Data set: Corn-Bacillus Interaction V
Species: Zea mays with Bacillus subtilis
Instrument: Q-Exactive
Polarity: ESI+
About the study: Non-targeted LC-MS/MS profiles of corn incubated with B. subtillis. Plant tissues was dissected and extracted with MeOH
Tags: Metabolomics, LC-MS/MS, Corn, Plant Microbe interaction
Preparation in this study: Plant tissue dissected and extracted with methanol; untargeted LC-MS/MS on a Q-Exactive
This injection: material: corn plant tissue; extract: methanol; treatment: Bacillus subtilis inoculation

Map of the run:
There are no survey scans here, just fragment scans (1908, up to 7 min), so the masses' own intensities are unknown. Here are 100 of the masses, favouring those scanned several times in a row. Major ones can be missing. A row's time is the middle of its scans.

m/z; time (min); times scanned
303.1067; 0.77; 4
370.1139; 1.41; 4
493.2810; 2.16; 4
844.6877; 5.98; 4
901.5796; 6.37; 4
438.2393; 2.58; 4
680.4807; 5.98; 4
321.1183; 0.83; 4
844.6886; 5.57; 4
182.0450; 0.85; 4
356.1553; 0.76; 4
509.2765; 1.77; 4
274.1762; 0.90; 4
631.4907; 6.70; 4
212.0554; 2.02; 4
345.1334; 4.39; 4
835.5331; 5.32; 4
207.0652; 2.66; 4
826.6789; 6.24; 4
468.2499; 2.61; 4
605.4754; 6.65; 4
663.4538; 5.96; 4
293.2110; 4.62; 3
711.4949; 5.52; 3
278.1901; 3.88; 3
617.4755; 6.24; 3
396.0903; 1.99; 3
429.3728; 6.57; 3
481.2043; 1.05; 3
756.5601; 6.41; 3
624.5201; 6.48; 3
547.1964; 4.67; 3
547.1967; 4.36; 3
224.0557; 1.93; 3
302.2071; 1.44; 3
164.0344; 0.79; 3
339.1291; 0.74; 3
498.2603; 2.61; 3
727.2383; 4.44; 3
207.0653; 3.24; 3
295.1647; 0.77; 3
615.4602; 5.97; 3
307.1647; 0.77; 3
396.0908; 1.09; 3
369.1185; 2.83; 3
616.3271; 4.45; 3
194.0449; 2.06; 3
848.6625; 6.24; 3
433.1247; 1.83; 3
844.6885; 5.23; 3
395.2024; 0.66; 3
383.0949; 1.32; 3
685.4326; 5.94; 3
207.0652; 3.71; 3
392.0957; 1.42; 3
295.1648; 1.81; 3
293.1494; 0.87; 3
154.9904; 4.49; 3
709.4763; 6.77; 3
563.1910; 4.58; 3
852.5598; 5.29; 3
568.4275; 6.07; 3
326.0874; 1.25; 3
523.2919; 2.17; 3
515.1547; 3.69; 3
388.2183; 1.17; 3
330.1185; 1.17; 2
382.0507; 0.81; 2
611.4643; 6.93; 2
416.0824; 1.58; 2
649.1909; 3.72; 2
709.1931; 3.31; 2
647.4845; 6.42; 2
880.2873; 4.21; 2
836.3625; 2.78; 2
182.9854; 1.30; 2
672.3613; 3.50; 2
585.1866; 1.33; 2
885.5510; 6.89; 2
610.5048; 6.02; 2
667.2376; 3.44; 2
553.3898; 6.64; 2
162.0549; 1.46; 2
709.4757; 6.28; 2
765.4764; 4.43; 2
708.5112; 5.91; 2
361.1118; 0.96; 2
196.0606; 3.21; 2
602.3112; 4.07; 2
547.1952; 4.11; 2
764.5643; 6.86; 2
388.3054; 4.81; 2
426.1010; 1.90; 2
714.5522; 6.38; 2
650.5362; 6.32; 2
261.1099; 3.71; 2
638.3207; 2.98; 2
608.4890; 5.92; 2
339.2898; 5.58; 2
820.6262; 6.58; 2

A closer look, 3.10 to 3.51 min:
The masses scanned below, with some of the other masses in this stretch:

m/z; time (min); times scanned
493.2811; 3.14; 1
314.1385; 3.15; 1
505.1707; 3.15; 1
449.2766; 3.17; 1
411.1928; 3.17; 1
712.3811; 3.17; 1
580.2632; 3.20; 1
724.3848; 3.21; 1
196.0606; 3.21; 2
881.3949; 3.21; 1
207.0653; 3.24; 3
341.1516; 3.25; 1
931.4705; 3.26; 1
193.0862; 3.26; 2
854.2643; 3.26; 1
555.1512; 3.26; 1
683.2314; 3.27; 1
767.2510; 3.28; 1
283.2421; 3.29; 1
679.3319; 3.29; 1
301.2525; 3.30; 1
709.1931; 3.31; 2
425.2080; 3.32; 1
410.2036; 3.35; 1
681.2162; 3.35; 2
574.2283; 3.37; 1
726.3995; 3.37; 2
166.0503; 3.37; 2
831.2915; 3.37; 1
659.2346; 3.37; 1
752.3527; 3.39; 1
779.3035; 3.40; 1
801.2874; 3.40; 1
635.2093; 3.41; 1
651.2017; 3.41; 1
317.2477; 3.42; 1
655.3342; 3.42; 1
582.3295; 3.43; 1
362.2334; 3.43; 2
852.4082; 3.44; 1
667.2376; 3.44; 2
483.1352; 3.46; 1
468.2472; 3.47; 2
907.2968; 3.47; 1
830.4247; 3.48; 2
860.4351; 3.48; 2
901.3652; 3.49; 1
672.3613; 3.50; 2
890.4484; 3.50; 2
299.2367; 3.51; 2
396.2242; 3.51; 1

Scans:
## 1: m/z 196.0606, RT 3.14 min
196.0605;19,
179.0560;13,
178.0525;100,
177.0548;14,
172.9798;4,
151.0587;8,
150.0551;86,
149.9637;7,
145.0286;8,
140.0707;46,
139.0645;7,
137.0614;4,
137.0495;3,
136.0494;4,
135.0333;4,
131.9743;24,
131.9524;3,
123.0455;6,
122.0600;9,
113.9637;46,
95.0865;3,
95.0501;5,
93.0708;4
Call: Best ion formula, uncertain: C9H10NO4+. This spectrum alone may not be enough to confirm it.

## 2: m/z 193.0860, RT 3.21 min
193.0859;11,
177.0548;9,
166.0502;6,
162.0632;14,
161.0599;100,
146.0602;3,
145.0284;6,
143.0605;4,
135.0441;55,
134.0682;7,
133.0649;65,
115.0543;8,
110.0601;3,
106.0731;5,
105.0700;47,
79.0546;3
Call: Peaks explained: 177.0548 C10H9O3+, 161.0599 C10H9O2+, 135.0441 C8H7O2+, 133.0649 C9H9O+, 115.0543 C9H7+, 105.0700 C8H9+. The ion is C11H13O3+. Confidence 1.00.

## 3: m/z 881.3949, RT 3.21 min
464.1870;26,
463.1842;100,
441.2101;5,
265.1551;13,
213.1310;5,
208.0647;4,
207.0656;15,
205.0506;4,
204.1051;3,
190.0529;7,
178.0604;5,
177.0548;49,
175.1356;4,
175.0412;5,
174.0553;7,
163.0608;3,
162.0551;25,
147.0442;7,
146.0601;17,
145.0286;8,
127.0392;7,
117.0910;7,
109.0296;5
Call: The ion is C48H57N4O12+. This scan alone may not settle the call. Confidence 0.94.

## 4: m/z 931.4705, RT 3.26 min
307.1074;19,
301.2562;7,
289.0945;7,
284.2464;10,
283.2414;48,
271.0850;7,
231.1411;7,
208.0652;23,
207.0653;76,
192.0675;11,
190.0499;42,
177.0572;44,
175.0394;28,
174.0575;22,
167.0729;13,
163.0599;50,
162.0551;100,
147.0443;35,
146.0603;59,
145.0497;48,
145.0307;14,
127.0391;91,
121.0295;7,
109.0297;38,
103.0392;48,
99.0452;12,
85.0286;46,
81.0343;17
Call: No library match. No formula scored well. By mass alone: 127.0391 C6H7O3+, 103.0392 C4H7O3+, 85.0286 C4H5O2+, 81.0343 C5H5O+.

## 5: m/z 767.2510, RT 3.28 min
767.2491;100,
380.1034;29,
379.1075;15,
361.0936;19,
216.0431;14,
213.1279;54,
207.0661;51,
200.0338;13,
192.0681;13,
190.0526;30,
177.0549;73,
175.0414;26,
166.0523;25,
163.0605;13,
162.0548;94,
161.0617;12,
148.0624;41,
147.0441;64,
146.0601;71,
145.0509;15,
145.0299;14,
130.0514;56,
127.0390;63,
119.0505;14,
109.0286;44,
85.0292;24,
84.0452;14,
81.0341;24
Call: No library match. No formula scored well. By mass alone: 109.0286 C6H5O2+, 85.0292 C4H5O2+, 84.0452 C4H6NO+, 81.0341 C5H5O+. Possible markers: 84.0452 (glutamate or glutamine fragment).

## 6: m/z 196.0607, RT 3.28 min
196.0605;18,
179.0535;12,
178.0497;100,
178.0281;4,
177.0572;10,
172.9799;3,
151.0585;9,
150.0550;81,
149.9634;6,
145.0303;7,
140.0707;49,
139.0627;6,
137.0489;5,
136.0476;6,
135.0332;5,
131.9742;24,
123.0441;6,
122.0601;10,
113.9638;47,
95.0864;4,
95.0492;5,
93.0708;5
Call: Assigned ions: 178.0497 C9H8NO3+, 150.0550 C8H8NO2+, 140.0707 C7H10NO2+, 123.0441 C7H7O2+, 122.0601 C7H8NO+, 95.0492 C6H7O+. Ion C9H10NO4+, likely [M+H]+ of C9H9NO4; structure open. Confidence 0.98.
Ranked candidates for C9H9NO4 [M+H]+:
2-Hydroxy-7-methoxy-2H-1,4-benzoxazin-3(4H)-one, COc1ccc2c(c1)OC(O)C(=O)N2 (0.42)
something else (0.58)

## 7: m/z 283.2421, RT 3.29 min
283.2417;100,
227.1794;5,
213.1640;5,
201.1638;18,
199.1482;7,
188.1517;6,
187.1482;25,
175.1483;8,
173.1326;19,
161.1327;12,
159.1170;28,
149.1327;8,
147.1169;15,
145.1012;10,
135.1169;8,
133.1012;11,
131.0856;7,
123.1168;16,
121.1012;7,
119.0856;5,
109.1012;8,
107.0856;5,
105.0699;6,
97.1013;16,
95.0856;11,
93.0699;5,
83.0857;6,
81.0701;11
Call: Assigned ions: 201.1638 C15H21+, 187.1482 C14H19+, 173.1326 C13H17+, 159.1170 C12H15+, 123.1168 C9H15+, 97.1013 C7H13+. The ion is C21H31+. Confidence 0.95.
Ranked candidates for C21H34O2 [M+H-2H2O]+:
C=CC1CCC2C3C(O)CC4CC(O)CCC4(C)C3CCC12C (0.16)
C=CC1CCC2C3CCC4CC(O)CCC4(C)C3CC(O)C12C (0.09)
something else (0.75)

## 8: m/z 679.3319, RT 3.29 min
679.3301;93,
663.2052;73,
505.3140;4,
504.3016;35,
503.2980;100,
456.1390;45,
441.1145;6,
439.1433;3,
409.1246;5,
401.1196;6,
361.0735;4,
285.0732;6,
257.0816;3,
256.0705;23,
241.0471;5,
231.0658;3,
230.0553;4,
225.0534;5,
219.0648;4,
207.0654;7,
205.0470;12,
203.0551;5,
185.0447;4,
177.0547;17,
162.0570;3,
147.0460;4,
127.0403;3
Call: Best ion formula, uncertain: C33H52NaO13+. Another ion of the same compound would help confirm this.

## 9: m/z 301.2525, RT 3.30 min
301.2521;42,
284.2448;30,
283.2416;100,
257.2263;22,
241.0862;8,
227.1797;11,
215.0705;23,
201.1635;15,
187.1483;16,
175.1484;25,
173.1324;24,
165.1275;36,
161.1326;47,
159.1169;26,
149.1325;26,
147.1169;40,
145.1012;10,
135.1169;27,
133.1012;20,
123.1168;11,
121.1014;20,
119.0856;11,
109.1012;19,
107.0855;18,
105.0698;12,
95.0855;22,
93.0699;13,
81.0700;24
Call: Assigned product ions: 283.2416 C21H31+, 161.1326 C12H17+. The ion is C21H33O+. Confidence 1.00.

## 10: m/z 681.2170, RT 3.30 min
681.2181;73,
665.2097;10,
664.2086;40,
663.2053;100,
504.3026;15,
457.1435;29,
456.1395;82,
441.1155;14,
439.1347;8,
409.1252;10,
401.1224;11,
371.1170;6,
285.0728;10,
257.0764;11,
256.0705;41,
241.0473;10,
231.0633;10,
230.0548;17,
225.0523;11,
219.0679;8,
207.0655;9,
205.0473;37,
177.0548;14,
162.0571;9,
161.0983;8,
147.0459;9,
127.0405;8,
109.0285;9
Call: Fragment formulas: 663.2053 C33H36NaO13+, 205.0473 C9H10NaO4+. Ion C33H38NaO14+, likely [M+Na]+ of C33H38O14; structure open. Confidence 0.94.

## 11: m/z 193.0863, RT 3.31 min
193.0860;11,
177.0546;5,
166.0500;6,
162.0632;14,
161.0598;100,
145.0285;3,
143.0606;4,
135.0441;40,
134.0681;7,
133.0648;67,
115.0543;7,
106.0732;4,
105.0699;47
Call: Fragment formulas: 161.0598 C10H9O2+, 135.0441 C8H7O2+, 133.0648 C9H9O+, 105.0699 C8H9+. The ion is C11H13O3+. Confidence 1.00. Likely class: Phenols.

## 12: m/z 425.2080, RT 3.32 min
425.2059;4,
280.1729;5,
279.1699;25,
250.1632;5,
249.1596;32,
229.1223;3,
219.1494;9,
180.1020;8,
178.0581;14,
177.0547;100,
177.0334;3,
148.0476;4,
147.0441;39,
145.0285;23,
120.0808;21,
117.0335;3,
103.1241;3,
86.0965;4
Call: Assigned ions: 177.0547 C10H9O3+, 147.0441 C9H7O2+. Ion C24H29N2O5+, likely [M+H]+ of C24H28N2O5; structure open. Confidence 0.96.
Ranked candidates for C24H28N2O5 [M+H]+:
COc1cc(C=CC(=O)NCCCCCNC(=O)C=Cc2ccc(O)cc2)ccc1O (in silico) (0.22)
something else (0.78)

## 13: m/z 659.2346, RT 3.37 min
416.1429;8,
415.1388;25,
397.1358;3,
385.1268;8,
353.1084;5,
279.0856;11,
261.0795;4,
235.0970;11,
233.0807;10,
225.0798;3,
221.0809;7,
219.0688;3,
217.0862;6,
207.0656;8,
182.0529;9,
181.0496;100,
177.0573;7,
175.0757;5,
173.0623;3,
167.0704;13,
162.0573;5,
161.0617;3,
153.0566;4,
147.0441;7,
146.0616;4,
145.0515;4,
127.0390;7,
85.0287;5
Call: Elutes with scan 10, and together they fit one molecule, C33H38O14, as [M+Na]+ there and [M+H]+ here. So this ion is probably C33H39O14+.

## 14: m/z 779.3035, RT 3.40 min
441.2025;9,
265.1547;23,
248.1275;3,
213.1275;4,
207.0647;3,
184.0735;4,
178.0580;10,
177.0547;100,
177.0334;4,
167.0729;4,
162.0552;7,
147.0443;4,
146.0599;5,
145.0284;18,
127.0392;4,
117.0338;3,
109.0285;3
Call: Fragments: 265.1547 C14H21N2O3+, 177.0547 C10H9O3+, 145.0284 C9H5O2+. Ion C40H47N2O14+, likely [M+H]+ of C40H46N2O14; structure open. Confidence 0.86.

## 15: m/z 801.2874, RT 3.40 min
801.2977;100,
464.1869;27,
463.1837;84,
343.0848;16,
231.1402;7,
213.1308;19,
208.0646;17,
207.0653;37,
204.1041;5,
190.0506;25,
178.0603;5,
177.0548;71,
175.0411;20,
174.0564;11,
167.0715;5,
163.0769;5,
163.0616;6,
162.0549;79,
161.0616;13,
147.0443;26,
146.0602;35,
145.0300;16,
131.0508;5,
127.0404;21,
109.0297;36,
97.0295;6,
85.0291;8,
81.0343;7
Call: Appears at about the same time as scan 14, and together they fit one molecule, C40H46N2O14, as [M+H]+ there and [M+Na]+ here. The ion is then C40H46N2NaO14+.

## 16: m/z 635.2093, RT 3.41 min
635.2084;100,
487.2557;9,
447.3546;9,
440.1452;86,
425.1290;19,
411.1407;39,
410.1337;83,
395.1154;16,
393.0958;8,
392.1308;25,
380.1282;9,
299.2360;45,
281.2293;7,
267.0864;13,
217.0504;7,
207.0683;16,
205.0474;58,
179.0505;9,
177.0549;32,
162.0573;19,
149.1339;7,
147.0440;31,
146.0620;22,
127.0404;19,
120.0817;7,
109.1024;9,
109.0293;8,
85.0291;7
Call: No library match. No formula scored well. By mass alone: 120.0817 C8H10N+, 109.0293 C6H5O2+, 85.0291 C4H5O2+.

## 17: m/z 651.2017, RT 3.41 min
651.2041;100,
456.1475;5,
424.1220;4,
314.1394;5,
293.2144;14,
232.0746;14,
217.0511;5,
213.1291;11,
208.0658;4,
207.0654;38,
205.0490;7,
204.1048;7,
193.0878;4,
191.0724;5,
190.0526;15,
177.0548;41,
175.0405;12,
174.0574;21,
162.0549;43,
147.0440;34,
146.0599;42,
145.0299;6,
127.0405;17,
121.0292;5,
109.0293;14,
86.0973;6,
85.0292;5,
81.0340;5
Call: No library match. No formula scored well. By mass alone: 109.0293 C6H5O2+, 86.0973 C5H12N+, 85.0292 C4H5O2+, 81.0340 C5H5O+.

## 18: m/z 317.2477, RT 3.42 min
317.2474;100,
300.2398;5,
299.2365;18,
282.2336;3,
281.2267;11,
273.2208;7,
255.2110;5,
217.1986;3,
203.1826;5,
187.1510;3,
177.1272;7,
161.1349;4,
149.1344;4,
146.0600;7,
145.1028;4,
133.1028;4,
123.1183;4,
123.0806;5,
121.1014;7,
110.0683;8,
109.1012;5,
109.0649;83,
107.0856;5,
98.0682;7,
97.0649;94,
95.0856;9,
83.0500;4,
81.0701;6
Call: Fragments: 299.2365 C21H31O+, 281.2267 C21H29+, 121.1014 C9H13+, 109.0649 C7H9O+, 97.0649 C6H9O+, 95.0856 C7H11+. The ion is C21H33O2+. Confidence 1.00.

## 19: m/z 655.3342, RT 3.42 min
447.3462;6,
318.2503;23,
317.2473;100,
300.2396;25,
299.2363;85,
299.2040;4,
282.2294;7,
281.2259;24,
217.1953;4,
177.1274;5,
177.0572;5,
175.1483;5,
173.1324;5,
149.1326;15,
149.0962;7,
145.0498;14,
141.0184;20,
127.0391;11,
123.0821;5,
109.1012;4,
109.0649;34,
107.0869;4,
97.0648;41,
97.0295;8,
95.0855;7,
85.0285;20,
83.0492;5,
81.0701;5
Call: Assigned product ions: 317.2473 C21H33O2+, 299.2363 C21H31O+, 109.0649 C7H9O+, 97.0648 C6H9O+. Ion C33H51O13+, likely [M+H]+ of C33H50O13; structure open. Confidence 0.99.

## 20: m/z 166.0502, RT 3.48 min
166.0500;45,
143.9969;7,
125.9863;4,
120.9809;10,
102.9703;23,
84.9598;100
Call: Likely calcium adduct ion: CaC2H12N3O3+. Confidence 0.59.

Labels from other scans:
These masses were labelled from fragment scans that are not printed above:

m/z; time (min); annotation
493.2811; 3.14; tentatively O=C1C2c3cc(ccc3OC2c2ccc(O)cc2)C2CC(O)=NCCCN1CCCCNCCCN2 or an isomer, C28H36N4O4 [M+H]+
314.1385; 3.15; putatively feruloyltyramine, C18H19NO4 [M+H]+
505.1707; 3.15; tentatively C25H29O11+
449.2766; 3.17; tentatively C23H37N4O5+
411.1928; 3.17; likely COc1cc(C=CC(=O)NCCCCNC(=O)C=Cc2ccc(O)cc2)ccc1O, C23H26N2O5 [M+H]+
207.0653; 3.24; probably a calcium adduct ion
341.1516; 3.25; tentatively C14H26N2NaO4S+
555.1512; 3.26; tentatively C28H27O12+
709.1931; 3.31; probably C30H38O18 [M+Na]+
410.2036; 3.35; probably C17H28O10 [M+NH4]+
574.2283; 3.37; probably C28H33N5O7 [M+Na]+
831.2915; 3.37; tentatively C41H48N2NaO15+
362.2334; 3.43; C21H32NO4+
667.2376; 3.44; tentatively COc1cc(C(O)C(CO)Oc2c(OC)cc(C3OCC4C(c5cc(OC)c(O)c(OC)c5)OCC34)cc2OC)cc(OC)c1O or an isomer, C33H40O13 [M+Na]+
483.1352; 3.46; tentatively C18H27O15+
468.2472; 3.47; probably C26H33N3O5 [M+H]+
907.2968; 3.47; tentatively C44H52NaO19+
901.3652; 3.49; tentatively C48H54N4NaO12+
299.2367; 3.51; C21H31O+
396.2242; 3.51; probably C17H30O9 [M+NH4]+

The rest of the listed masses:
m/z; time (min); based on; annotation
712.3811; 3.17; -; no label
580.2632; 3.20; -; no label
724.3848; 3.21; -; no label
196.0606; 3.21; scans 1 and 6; probably C9H9NO4 [M+H]+
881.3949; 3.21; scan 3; probably C48H57N4O12+
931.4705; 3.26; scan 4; no label
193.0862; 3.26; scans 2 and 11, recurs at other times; C11H13O3+ (perhaps background, or a peak's tail)
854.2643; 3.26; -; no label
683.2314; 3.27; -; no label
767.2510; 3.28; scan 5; no label
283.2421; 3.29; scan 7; C21H31+
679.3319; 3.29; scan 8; tentatively C33H52NaO13+
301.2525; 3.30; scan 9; C21H33O+
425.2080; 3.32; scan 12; probably C24H28N2O5 [M+H]+
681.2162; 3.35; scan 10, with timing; probably [M+Na]+ of the molecule that gives 659.2346 (C33H38O14)
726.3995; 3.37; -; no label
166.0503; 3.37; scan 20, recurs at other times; probably a calcium adduct ion (perhaps background, or a peak's tail)
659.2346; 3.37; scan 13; probably C33H38O14 [M+H]+
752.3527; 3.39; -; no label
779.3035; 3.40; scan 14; probably C40H46N2O14 [M+H]+
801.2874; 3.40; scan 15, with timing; probably [M+Na]+ of the molecule that gives 779.3035 (C40H46N2O14)
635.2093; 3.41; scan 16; no label
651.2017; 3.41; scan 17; no label
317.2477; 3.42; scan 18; C21H33O2+
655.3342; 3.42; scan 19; probably C33H50O13 [M+H]+
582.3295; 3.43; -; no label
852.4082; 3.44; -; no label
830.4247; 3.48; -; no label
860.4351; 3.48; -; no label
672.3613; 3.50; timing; probably [M+NH4]+ of the molecule that gives 655.3342 (C33H50O13)
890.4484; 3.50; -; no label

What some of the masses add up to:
- At 3.37 min, 2 masses probably come from one molecule, C33H38O14: 659.2346 [M+H]+ and 681.2162 [M+Na]+.
- At 3.40 min, 2 masses probably come from one molecule, C40H46N2O14: 779.3035 [M+H]+ and 801.2874 [M+Na]+.
- At 3.42 min, 2 masses probably come from one molecule, C33H50O13: 655.3342 [M+H]+ and 672.3613 [M+NH4]+.